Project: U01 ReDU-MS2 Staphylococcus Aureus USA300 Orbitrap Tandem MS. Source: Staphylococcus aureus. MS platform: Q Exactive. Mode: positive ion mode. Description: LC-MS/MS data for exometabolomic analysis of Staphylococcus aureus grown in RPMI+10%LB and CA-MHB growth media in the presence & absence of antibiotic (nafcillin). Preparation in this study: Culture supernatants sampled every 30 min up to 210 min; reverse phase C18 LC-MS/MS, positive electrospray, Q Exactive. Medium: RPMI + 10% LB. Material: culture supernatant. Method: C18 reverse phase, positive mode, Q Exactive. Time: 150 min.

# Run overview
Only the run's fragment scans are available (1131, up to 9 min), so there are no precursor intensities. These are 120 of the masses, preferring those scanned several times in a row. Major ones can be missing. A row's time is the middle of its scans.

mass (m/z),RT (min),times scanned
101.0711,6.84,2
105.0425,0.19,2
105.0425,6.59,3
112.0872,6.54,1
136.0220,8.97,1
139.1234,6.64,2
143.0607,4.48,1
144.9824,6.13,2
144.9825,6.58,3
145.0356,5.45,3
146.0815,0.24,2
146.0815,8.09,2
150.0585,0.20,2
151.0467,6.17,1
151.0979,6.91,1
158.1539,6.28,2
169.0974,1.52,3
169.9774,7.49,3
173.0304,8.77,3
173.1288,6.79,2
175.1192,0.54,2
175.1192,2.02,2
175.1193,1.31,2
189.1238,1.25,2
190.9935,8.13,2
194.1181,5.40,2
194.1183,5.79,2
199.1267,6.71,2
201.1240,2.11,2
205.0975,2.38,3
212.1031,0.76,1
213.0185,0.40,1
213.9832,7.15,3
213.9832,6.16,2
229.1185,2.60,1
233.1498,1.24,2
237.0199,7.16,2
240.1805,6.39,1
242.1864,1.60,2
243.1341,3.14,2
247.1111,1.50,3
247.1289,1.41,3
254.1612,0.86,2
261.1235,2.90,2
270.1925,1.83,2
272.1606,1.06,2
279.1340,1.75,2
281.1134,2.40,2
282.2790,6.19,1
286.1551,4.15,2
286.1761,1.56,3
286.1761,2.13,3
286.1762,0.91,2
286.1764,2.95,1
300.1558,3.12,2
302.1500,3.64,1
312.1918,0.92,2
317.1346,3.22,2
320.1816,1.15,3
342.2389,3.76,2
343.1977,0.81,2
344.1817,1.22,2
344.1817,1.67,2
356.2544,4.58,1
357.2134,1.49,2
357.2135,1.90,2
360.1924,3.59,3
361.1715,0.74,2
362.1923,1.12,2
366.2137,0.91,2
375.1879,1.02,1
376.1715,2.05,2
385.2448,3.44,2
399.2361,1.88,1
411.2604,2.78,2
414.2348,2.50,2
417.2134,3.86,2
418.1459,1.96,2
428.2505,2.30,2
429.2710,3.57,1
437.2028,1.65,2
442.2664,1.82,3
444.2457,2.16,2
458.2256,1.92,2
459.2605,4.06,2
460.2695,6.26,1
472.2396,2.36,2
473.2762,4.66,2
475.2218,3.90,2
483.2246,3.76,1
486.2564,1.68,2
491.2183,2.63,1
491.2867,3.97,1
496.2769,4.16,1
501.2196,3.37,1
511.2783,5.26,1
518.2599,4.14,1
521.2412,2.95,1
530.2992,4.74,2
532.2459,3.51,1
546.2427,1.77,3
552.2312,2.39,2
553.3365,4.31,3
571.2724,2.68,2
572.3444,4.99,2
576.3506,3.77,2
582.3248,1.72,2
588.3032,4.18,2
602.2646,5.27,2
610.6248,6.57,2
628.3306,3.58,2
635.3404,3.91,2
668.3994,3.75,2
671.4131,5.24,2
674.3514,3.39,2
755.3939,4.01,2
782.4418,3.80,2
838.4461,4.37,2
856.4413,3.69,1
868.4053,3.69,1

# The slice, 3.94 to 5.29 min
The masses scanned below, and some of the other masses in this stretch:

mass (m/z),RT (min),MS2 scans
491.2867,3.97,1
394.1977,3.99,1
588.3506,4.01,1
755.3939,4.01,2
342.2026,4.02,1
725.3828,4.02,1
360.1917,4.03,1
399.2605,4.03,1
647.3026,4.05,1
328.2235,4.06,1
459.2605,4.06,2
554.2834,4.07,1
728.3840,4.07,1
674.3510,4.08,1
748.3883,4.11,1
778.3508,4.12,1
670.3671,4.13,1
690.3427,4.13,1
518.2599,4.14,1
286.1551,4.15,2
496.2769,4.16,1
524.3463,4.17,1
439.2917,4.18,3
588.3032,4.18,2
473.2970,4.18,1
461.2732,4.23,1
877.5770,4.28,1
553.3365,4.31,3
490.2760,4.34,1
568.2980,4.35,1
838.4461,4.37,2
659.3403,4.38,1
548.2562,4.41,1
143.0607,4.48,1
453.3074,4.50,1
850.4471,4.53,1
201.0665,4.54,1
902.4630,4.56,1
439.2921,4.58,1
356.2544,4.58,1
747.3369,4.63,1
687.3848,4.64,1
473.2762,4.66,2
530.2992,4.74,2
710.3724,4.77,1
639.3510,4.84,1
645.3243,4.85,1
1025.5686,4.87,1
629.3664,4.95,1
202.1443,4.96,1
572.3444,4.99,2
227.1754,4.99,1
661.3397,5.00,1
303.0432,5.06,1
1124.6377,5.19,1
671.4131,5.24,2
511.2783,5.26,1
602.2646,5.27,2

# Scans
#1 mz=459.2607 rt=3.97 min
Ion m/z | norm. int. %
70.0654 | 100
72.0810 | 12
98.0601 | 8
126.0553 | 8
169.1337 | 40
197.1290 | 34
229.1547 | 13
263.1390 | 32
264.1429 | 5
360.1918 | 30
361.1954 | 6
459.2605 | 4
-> Likely formula C24H34N4O5 ([M+H]+, ion C24H35N4O5+). Likely class: Polypeptides.
Annotated peaks: 70.0654 C4H8N+; 72.0810 C4H10N+; 98.0601 C5H8NO+; 126.0553 C6H8NO2+; 169.1337 C9H17N2O+; 197.1290 C10H17N2O2+; 229.1547 C11H21N2O3+; 263.1390 C14H19N2O3+; 360.1918 C19H26N3O4+; 459.2605 C24H35N4O5+ precursor
Candidates for C24H34N4O5 [M+H]+, with the chance of each: 22% CC(C)C(N)C(=O)N1CCCC1C(=O)N1CCCC1C(=O)NC(Cc1ccccc1)C(=O)O (in silico); 78% something else

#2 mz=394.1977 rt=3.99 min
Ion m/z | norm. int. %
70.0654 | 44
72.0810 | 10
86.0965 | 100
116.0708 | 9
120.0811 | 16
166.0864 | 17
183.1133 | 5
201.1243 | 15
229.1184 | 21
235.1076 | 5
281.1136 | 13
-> Likely formula C19H27N3O6 ([M+H]+, ion C19H28N3O6+).
Annotated peaks: 70.0654 C4H8N+; 72.0810 C4H10N+; 86.0965 C5H12N+; 116.0708 C5H10NO2+; 120.0811 C8H10N+; 166.0864 C9H12NO2+; 183.1133 C9H15N2O2+; 201.1243 C9H17N2O3+; 229.1184 C10H17N2O4+; 235.1076 C12H15N2O3+; 281.1136 C13H17N2O5+

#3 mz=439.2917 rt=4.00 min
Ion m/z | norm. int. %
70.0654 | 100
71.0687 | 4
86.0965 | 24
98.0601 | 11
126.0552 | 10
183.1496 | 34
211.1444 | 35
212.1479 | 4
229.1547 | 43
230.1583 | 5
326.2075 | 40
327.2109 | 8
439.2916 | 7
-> Likely formula C22H38N4O5 ([M+H]+, ion C22H39N4O5+). Likely class: Polypeptides.
Annotated peaks: 70.0654 C4H8N+; 86.0965 C5H12N+; 98.0601 C5H8NO+; 126.0552 C6H8NO2+; 183.1496 C10H19N2O+; 211.1444 C11H19N2O2+; 229.1547 C11H21N2O3+; 326.2075 C16H28N3O4+; 439.2916 C22H39N4O5+ precursor
Candidates for C22H38N4O5 [M+H]+, with the chance of each: 4% CC(C)CC(N)C(=O)N1CCCC1C(=O)N1CCCC1C(=O)NC(CC(C)C)C(=O)O; 4% CCC(C)C(NC(=O)C1CCCN1C(=O)C1CCCN1C(=O)C(N)CC(C)C)C(=O)O (in silico); 3% CCC(C)C(N)C(=O)N1CCCC1C(=O)N1CCCC1C(=O)NC(C(=O)O)C(C)CC (in silico); 3% CCC(C)C(N)C(=O)N1CCCC1C(=O)N1CCCC1C(=O)NC(CC(C)C)C(=O)O (in silico); 86% something else

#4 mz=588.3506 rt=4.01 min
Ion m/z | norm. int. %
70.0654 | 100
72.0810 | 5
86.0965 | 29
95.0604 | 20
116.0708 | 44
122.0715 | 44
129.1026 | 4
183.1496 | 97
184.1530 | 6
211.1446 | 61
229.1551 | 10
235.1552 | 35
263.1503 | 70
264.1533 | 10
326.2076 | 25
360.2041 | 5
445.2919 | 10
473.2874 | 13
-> Likely formula C29H45N7O6 ([M+H]+, ion C29H46N7O6+).
Annotated peaks: 70.0654 C4H8N+; 72.0810 C4H10N+; 86.0965 C5H12N+; 95.0604 C5H7N2+; 116.0708 C5H10NO2+; 122.0715 C6H8N3+; 129.1026 C6H13N2O+; 183.1496 C10H19N2O+; 211.1446 C11H19N2O2+; 229.1551 C11H21N2O3+; 326.2076 C16H28N3O4+; 360.2041 C18H26N5O3+; 445.2919 C23H37N6O3+; 473.2874 C24H37N6O4+

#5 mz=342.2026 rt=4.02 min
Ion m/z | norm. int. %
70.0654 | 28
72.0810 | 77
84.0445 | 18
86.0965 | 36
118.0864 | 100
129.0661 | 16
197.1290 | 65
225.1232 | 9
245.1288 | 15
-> Composition C16H28N3O5+; not identified further.
Annotated peaks: 70.0654 C4H8N+; 72.0810 C4H10N+; 84.0445 C4H6NO+; 86.0965 C5H12N+; 118.0864 C5H12NO2+; 129.0661 C5H9N2O2+; 197.1290 C10H17N2O2+; 225.1232 C11H17N2O3+; 245.1288 C14H17N2O2+

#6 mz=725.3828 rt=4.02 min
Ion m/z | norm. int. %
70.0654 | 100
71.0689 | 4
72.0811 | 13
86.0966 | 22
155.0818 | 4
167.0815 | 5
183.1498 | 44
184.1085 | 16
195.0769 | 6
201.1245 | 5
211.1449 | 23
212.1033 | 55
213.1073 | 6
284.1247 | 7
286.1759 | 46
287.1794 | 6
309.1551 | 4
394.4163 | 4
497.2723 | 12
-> Tentative composition C32H53N8O11+.
Annotated peaks: 70.0654 C4H8N+; 72.0811 C4H10N+; 86.0966 C5H12N+; 155.0818 C7H11N2O2+; 167.0815 C8H11N2O2+; 183.1498 C10H19N2O+; 184.1085 C8H14N3O2+; 195.0769 C9H11N2O3+; 201.1245 C9H17N2O3+; 211.1449 C11H19N2O2+; 212.1033 C9H14N3O3+; 284.1247 C12H18N3O5+; 286.1759 C13H24N3O4+

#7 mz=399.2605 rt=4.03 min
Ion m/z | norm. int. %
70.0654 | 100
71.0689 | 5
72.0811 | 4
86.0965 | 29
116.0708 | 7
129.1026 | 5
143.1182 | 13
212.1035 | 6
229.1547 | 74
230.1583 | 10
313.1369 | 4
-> [M+H]+ of C19H34N4O5; a weak lead is CCC(C)C(NC(=O)C1CCCN1C(=O)C(NC(=O)C(C)N)C(C)C)C(=O)O or something close to it.
Annotated peaks: 70.0654 C4H8N+; 72.0811 C4H10N+; 86.0965 C5H12N+; 116.0708 C5H10NO2+; 129.1026 C6H13N2O+; 143.1182 C7H15N2O+; 212.1035 C9H14N3O3+; 229.1547 C11H21N2O3+
Candidates for C19H34N4O5 [M+H]+, with the chance of each: 19% CCC(C)C(NC(=O)C1CCCN1C(=O)C(NC(=O)C(C)N)C(C)C)C(=O)O; 3% CC(C)CC(NC(=O)C1CCCN1C(=O)C(NC(=O)C(C)N)C(C)C)C(=O)O (in silico); 78% something else

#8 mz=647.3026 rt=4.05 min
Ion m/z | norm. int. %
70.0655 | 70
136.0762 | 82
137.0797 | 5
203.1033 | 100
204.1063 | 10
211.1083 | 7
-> Composition C30H43N6O10+; not identified further.
Annotated peaks: 70.0655 C4H8N+; 136.0762 C8H10NO+; 203.1033 C8H15N2O4+; 211.1083 C10H15N2O3+

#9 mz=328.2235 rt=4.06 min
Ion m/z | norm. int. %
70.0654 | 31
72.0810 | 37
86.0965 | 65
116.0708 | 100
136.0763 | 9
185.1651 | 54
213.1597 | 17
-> Likely formula C16H29N3O4 ([M+H]+, ion C16H30N3O4+). Likely class: Carboxylic acids and derivatives.
Annotated peaks: 70.0654 C4H8N+; 72.0810 C4H10N+; 86.0965 C5H12N+; 116.0708 C5H10NO2+; 136.0763 C8H10NO+; 185.1651 C10H21N2O+; 213.1597 C11H21N2O2+
Candidates for C16H29N3O4 [M+H]+, with the chance of each: 10% Ile-Val-Pro, CCC(C)C(N)C(=O)NC(C(=O)N1CCCC1C(=O)O)C(C)C; 8% Val-Ile-Pro, CCC(C)C(NC(=O)C(N)C(C)C)C(=O)N1CCCC1C(=O)O; 6% Leu-Val-Pro, CC(C)CC(N)C(=O)NC(C(=O)N1CCCC1C(=O)O)C(C)C; 4% Val-Leu-Pro, CC(C)CC(NC(=O)C(N)C(C)C)C(=O)N1CCCC1C(=O)O; 72% something else

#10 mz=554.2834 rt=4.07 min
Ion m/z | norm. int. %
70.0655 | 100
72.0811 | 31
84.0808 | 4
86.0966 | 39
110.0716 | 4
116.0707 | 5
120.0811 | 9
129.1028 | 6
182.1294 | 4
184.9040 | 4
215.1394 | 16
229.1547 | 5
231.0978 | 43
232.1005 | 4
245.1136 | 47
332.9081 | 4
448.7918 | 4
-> Low-mass fragments fit 129.1028 C6H13N2O+, 120.0811 C8H10N+, 86.0966 C5H12N+, 72.0811 C4H10N+, 70.0655 C4H8N+. Possible markers: 86.0966 (leucine or isoleucine immonium), 70.0655 (proline immonium).

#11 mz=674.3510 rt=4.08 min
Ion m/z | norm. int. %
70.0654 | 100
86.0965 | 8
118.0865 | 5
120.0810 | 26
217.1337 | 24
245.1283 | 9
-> [M+H]+ of C32H47N7O9; a weak lead is CC(C)C(NC(=O)C(CO)NC(=O)C(CCC(N)=O)NC(=O)C1CCCN1C(=O)C1CCCN1C(=O)C(N)Cc1ccccc1)C(=O)O or something close to it. Likely class: Polypeptides.
Annotated peaks: 70.0654 C4H8N+; 86.0965 C5H12N+; 118.0865 C5H12NO2+; 120.0810 C8H10N+; 217.1337 C13H17N2O+; 245.1283 C14H17N2O2+

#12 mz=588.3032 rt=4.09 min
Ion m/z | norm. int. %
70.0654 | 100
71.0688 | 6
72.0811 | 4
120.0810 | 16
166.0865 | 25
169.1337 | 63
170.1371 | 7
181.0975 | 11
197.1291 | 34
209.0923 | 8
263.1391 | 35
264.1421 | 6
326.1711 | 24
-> [M+H]+ of C29H41N5O8; a weak lead is CC(C)C(NC(=O)C1CCCN1)C(=O)NC(CCC(=O)O)C(=O)N1CCCC1C(=O)NC(Cc1ccccc1)C(=O)O or something close to it.
Annotated peaks: 70.0654 C4H8N+; 72.0811 C4H10N+; 120.0810 C8H10N+; 166.0865 C9H12NO2+; 169.1337 C9H17N2O+; 181.0975 C9H13N2O2+; 197.1291 C10H17N2O2+; 209.0923 C10H13N2O3+; 263.1391 C14H19N2O3+; 326.1711 C15H24N3O5+
Candidates for C29H41N5O8 [M+H]+, with the chance of each: 39% CC(C)C(NC(=O)C1CCCN1)C(=O)NC(CCC(=O)O)C(=O)N1CCCC1C(=O)NC(Cc1ccccc1)C(=O)O; 6% CC(C)C(N)C(=O)N1CCCC1C(=O)NC(CCC(=O)O)C(=O)N1CCCC1C(=O)NC(Cc1ccccc1)C(=O)O (in silico); 55% something else

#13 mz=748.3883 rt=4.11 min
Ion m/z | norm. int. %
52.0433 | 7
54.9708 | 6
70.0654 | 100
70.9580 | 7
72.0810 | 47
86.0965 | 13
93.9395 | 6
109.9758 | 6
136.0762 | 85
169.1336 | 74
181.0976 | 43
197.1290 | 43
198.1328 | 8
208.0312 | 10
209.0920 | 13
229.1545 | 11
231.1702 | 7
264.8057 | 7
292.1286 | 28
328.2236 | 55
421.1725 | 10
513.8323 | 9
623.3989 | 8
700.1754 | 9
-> [M+H]+ of C35H53N7O11; a weak lead is CC(C)CC(NC(=O)C(NC(=O)C1CCCN1C(=O)C(CCC(=O)O)NC(=O)C(CCC(N)=O)NC(=O)C(N)Cc1ccc(O)cc1)C(C)C)C(=O)O or something close to it.
Annotated peaks: 70.0654 C4H8N+; 72.0810 C4H10N+; 86.0965 C5H12N+; 136.0762 C8H10NO+; 169.1336 C9H17N2O+; 181.0976 C9H13N2O2+; 197.1290 C10H17N2O2+; 209.0920 C10H13N2O3+; 229.1545 C11H21N2O3+; 231.1702 C11H23N2O3+; 328.2236 C16H30N3O4+

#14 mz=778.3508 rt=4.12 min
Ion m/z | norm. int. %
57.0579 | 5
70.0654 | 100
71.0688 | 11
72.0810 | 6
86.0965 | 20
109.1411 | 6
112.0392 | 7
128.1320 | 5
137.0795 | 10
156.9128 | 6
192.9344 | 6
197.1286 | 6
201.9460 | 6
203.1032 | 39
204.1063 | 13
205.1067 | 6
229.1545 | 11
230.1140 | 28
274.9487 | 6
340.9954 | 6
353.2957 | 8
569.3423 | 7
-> Low-mass fragments fit 112.0392 C5H6NO2+, 86.0965 C5H12N+, 72.0810 C4H10N+, 70.0654 C4H8N+. Possible markers: 86.0965 (leucine or isoleucine immonium), 70.0654 (proline immonium).

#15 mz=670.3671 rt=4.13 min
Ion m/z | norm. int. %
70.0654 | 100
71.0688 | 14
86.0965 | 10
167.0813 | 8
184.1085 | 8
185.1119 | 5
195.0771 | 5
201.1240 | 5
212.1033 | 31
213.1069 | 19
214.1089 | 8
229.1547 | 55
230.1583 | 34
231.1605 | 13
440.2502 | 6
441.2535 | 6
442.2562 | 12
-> Low-mass fragments fit 86.0965 C5H12N+, 70.0654 C4H8N+. Possible markers: 70.0654 (proline immonium).

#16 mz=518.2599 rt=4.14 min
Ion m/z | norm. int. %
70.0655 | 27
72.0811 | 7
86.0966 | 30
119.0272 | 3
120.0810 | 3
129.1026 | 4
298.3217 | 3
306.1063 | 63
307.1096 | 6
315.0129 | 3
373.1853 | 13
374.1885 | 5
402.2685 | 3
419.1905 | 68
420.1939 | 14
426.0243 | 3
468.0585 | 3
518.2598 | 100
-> Likely formula C23H37N5O7 ([M+Na]+, ion C23H37N5NaO7+). Another ion of the same compound would help confirm this.
Annotated peaks: 70.0655 C4H8N+; 72.0811 C4H10N+; 86.0966 C5H12N+; 120.0810 C8H10N+; 129.1026 C6H13N2O+; 373.1853 C17H26N4NaO4+; 419.1905 C18H28N4NaO6+; 518.2598 C23H37N5NaO7+ precursor

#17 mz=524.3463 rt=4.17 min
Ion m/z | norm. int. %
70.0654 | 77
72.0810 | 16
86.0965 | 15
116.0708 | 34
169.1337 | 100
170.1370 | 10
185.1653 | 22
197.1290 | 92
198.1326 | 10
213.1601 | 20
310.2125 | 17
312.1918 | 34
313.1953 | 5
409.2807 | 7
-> [M+H]+ of C26H45N5O6; a weak lead is CC(C)CC(NC(=O)C(N)C(C)C)C(=O)N1CCCC1C(=O)NC(C(=O)N1CCCC1C(=O)O)C(C)C or something close to it.
Annotated peaks: 70.0654 C4H8N+; 72.0810 C4H10N+; 86.0965 C5H12N+; 116.0708 C5H10NO2+; 169.1337 C9H17N2O+; 185.1653 C10H21N2O+; 197.1290 C10H17N2O2+; 213.1601 C11H21N2O2+; 310.2125 C16H28N3O3+; 312.1918 C15H26N3O4+; 409.2807 C21H37N4O4+

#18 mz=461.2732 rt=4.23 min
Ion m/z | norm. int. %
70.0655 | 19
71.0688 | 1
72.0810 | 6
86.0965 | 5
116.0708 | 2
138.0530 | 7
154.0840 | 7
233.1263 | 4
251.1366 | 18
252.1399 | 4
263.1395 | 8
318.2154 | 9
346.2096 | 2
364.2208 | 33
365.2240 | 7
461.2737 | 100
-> This mass peaks at the same time as that of scan 3, and together they fit one molecule, C22H38N4O5, as [M+H]+ there and [M+Na]+ here. That would make the ion C22H38N4NaO5+.
Annotated peaks: 70.0655 C4H8N+; 72.0810 C4H10N+; 86.0965 C5H12N+; 116.0708 C5H10NO2+; 138.0530 C5H9NNaO2+; 154.0840 C6H13NNaO2+; 233.1263 C11H18N2NaO2+; 251.1366 C11H20N2NaO3+; 263.1395 C14H19N2O3+; 318.2154 C16H29N3NaO2+; 346.2096 C17H29N3NaO3+; 364.2208 C17H31N3NaO4+; 461.2737 C22H38N4NaO5+ precursor

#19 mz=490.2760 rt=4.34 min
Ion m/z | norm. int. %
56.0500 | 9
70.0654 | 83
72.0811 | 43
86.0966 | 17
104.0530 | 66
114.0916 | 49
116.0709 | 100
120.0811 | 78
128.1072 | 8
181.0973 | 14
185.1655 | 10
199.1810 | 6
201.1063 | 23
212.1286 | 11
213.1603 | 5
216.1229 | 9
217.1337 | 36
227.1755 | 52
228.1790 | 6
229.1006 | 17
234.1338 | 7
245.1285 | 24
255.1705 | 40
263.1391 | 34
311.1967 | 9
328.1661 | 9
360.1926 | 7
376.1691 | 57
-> Likely formula C22H39N3O9 ([M+H]+, ion C22H40N3O9+). A better scan would help confirm this.
Annotated peaks: 56.0500 C3H6N+; 70.0654 C4H8N+; 72.0811 C4H10N+; 86.0966 C5H12N+; 114.0916 C6H12NO+; 116.0709 C5H10NO2+; 120.0811 C8H10N+; 128.1072 C7H14NO+; 181.0973 C9H13N2O2+; 185.1655 C10H21N2O+; 199.1810 C11H23N2O+; 212.1286 C11H18NO3+; 213.1603 C11H21N2O2+; 216.1229 C10H18NO4+; 217.1337 C13H17N2O+; 227.1755 C12H23N2O2+; 229.1006 C18H13+; 234.1338 C10H20NO5+; 245.1285 C14H17N2O2+; 255.1705 C13H23N2O3+; 263.1391 C14H19N2O3+; 311.1967 C16H27N2O4+; 360.1926 C19H26N3O4+

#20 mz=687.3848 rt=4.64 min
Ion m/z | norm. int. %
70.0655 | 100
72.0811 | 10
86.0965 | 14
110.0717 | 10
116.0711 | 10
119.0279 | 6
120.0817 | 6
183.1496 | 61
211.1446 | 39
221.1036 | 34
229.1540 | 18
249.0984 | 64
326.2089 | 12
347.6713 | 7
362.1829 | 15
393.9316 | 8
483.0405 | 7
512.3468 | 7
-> Likely formula C33H50N8O8 ([M+H]+, ion C33H51N8O8+). Likely class: Polypeptides.
Annotated peaks: 70.0655 C4H8N+; 72.0811 C4H10N+; 86.0965 C5H12N+; 110.0717 C5H8N3+; 116.0711 C5H10NO2+; 120.0817 C8H10N+; 183.1496 C10H19N2O+; 211.1446 C11H19N2O2+; 221.1036 C10H13N4O2+; 249.0984 C11H13N4O3+

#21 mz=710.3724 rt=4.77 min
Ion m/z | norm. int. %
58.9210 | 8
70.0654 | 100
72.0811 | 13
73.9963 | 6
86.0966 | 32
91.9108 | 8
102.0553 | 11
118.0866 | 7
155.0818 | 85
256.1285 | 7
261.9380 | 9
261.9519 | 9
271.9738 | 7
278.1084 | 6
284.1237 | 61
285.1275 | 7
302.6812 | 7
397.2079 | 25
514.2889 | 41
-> Likely formula C32H51N7O11 ([M+H]+, ion C32H52N7O11+).
Annotated peaks: 70.0654 C4H8N+; 72.0811 C4H10N+; 86.0966 C5H12N+; 102.0553 C4H8NO2+; 118.0866 C5H12NO2+; 155.0818 C7H11N2O2+; 284.1237 C12H18N3O5+; 514.2889 C23H40N5O8+

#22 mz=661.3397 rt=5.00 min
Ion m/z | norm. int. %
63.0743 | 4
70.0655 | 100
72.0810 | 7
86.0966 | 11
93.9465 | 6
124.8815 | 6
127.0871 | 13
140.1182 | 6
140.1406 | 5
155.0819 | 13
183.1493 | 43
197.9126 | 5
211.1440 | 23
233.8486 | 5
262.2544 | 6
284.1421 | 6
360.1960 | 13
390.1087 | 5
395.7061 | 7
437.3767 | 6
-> Tentative composition C32H49N6O7S+.
Annotated peaks: 70.0655 C4H8N+; 72.0810 C4H10N+; 86.0966 C5H12N+; 127.0871 C6H11N2O+; 140.1182 C7H14N3+; 155.0819 C7H11N2O2+; 183.1493 C10H19N2O+; 211.1440 C11H19N2O2+; 262.2544 C18H32N+; 390.1087 C13H20N5O7S+

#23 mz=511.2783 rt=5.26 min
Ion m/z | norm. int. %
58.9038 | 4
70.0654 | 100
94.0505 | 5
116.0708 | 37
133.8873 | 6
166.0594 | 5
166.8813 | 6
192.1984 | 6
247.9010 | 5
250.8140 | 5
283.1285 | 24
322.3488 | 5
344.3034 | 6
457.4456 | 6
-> Low-mass fragments fit 116.0708 C5H10NO2+, 70.0654 C4H8N+. Possible markers: 70.0654 (proline immonium).

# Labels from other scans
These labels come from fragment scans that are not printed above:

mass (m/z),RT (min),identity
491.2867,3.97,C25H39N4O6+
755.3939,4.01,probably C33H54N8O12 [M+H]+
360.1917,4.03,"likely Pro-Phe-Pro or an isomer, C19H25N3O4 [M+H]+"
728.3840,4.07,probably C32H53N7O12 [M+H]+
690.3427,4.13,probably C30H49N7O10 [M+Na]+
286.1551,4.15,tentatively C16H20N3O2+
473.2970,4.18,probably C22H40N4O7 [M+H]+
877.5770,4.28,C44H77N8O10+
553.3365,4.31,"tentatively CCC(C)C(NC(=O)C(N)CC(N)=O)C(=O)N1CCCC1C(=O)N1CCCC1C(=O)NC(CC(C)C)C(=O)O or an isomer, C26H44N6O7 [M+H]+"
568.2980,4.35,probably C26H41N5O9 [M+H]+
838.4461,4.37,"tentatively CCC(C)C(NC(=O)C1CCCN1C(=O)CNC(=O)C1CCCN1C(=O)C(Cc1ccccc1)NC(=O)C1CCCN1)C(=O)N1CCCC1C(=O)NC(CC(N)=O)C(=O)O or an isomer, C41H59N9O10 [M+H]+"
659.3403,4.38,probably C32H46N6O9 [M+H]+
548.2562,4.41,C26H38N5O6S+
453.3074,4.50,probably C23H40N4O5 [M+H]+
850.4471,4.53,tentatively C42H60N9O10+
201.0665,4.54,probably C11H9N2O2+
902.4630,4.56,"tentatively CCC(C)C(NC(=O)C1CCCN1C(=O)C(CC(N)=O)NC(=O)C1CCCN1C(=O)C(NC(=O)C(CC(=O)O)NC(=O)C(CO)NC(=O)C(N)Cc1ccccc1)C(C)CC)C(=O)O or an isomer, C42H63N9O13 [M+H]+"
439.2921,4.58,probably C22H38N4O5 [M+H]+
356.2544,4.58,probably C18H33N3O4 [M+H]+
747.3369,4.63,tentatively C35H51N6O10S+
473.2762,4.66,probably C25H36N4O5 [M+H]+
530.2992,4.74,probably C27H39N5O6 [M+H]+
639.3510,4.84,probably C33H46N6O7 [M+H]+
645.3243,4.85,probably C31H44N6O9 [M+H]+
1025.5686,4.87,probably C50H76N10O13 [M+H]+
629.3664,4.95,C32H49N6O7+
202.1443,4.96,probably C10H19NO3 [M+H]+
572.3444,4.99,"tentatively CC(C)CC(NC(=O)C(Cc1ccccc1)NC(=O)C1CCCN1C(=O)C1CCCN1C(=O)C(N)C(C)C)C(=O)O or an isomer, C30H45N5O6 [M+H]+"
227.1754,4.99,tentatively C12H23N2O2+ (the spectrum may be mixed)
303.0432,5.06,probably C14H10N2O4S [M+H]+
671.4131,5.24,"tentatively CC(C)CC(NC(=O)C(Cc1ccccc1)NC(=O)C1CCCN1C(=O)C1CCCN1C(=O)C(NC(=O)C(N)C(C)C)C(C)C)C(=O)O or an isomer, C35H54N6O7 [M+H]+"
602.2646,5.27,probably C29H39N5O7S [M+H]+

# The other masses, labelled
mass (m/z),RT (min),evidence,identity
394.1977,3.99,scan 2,probably C19H27N3O6 [M+H]+
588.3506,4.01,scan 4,probably C29H45N7O6 [M+H]+
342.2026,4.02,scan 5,C16H28N3O5+
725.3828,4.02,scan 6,tentatively C32H53N8O11+
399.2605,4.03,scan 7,"tentatively CCC(C)C(NC(=O)C1CCCN1C(=O)C(NC(=O)C(C)N)C(C)C)C(=O)O or an isomer, C19H34N4O5 [M+H]+"
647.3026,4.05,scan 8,C30H43N6O10+
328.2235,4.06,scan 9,probably C16H29N3O4 [M+H]+
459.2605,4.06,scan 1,probably C24H34N4O5 [M+H]+
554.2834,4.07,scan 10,unlabelled
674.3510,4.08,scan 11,"tentatively CC(C)C(NC(=O)C(CO)NC(=O)C(CCC(N)=O)NC(=O)C1CCCN1C(=O)C1CCCN1C(=O)C(N)Cc1ccccc1)C(=O)O or an isomer, C32H47N7O9 [M+H]+"
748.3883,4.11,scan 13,"tentatively CC(C)CC(NC(=O)C(NC(=O)C1CCCN1C(=O)C(CCC(=O)O)NC(=O)C(CCC(N)=O)NC(=O)C(N)Cc1ccc(O)cc1)C(C)C)C(=O)O or an isomer, C35H53N7O11 [M+H]+"
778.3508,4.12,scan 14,unlabelled
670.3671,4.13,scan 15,unlabelled
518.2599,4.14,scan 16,probably C23H37N5O7 [M+Na]+
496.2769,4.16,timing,probably [M+H]+ of the molecule that gives 518.2599 (C23H37N5O7)
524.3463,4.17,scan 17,"tentatively CC(C)CC(NC(=O)C(N)C(C)C)C(=O)N1CCCC1C(=O)NC(C(=O)N1CCCC1C(=O)O)C(C)C or an isomer, C26H45N5O6 [M+H]+"
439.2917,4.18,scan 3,probably C22H38N4O5 [M+H]+
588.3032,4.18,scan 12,"tentatively CC(C)C(NC(=O)C1CCCN1)C(=O)NC(CCC(=O)O)C(=O)N1CCCC1C(=O)NC(Cc1ccccc1)C(=O)O or an isomer, C29H41N5O8 [M+H]+"
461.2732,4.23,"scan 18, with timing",probably [M+Na]+ of the molecule that gives 439.2917 (C22H38N4O5)
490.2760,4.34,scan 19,probably C22H39N3O9 [M+H]+
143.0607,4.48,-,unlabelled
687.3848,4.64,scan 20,probably C33H50N8O8 [M+H]+
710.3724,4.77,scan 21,probably C32H51N7O11 [M+H]+
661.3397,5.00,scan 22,tentatively C32H49N6O7S+
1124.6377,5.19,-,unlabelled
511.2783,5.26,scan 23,unlabelled

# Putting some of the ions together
- At 4.14 min, 2 masses probably come from one molecule, C23H37N5O7: 518.2599 [M+Na]+ and 496.2769 [M+H]+.
- At 4.18 min, 2 masses probably come from one molecule, C22H38N4O5: 439.2917 [M+H]+ and 461.2732 [M+Na]+.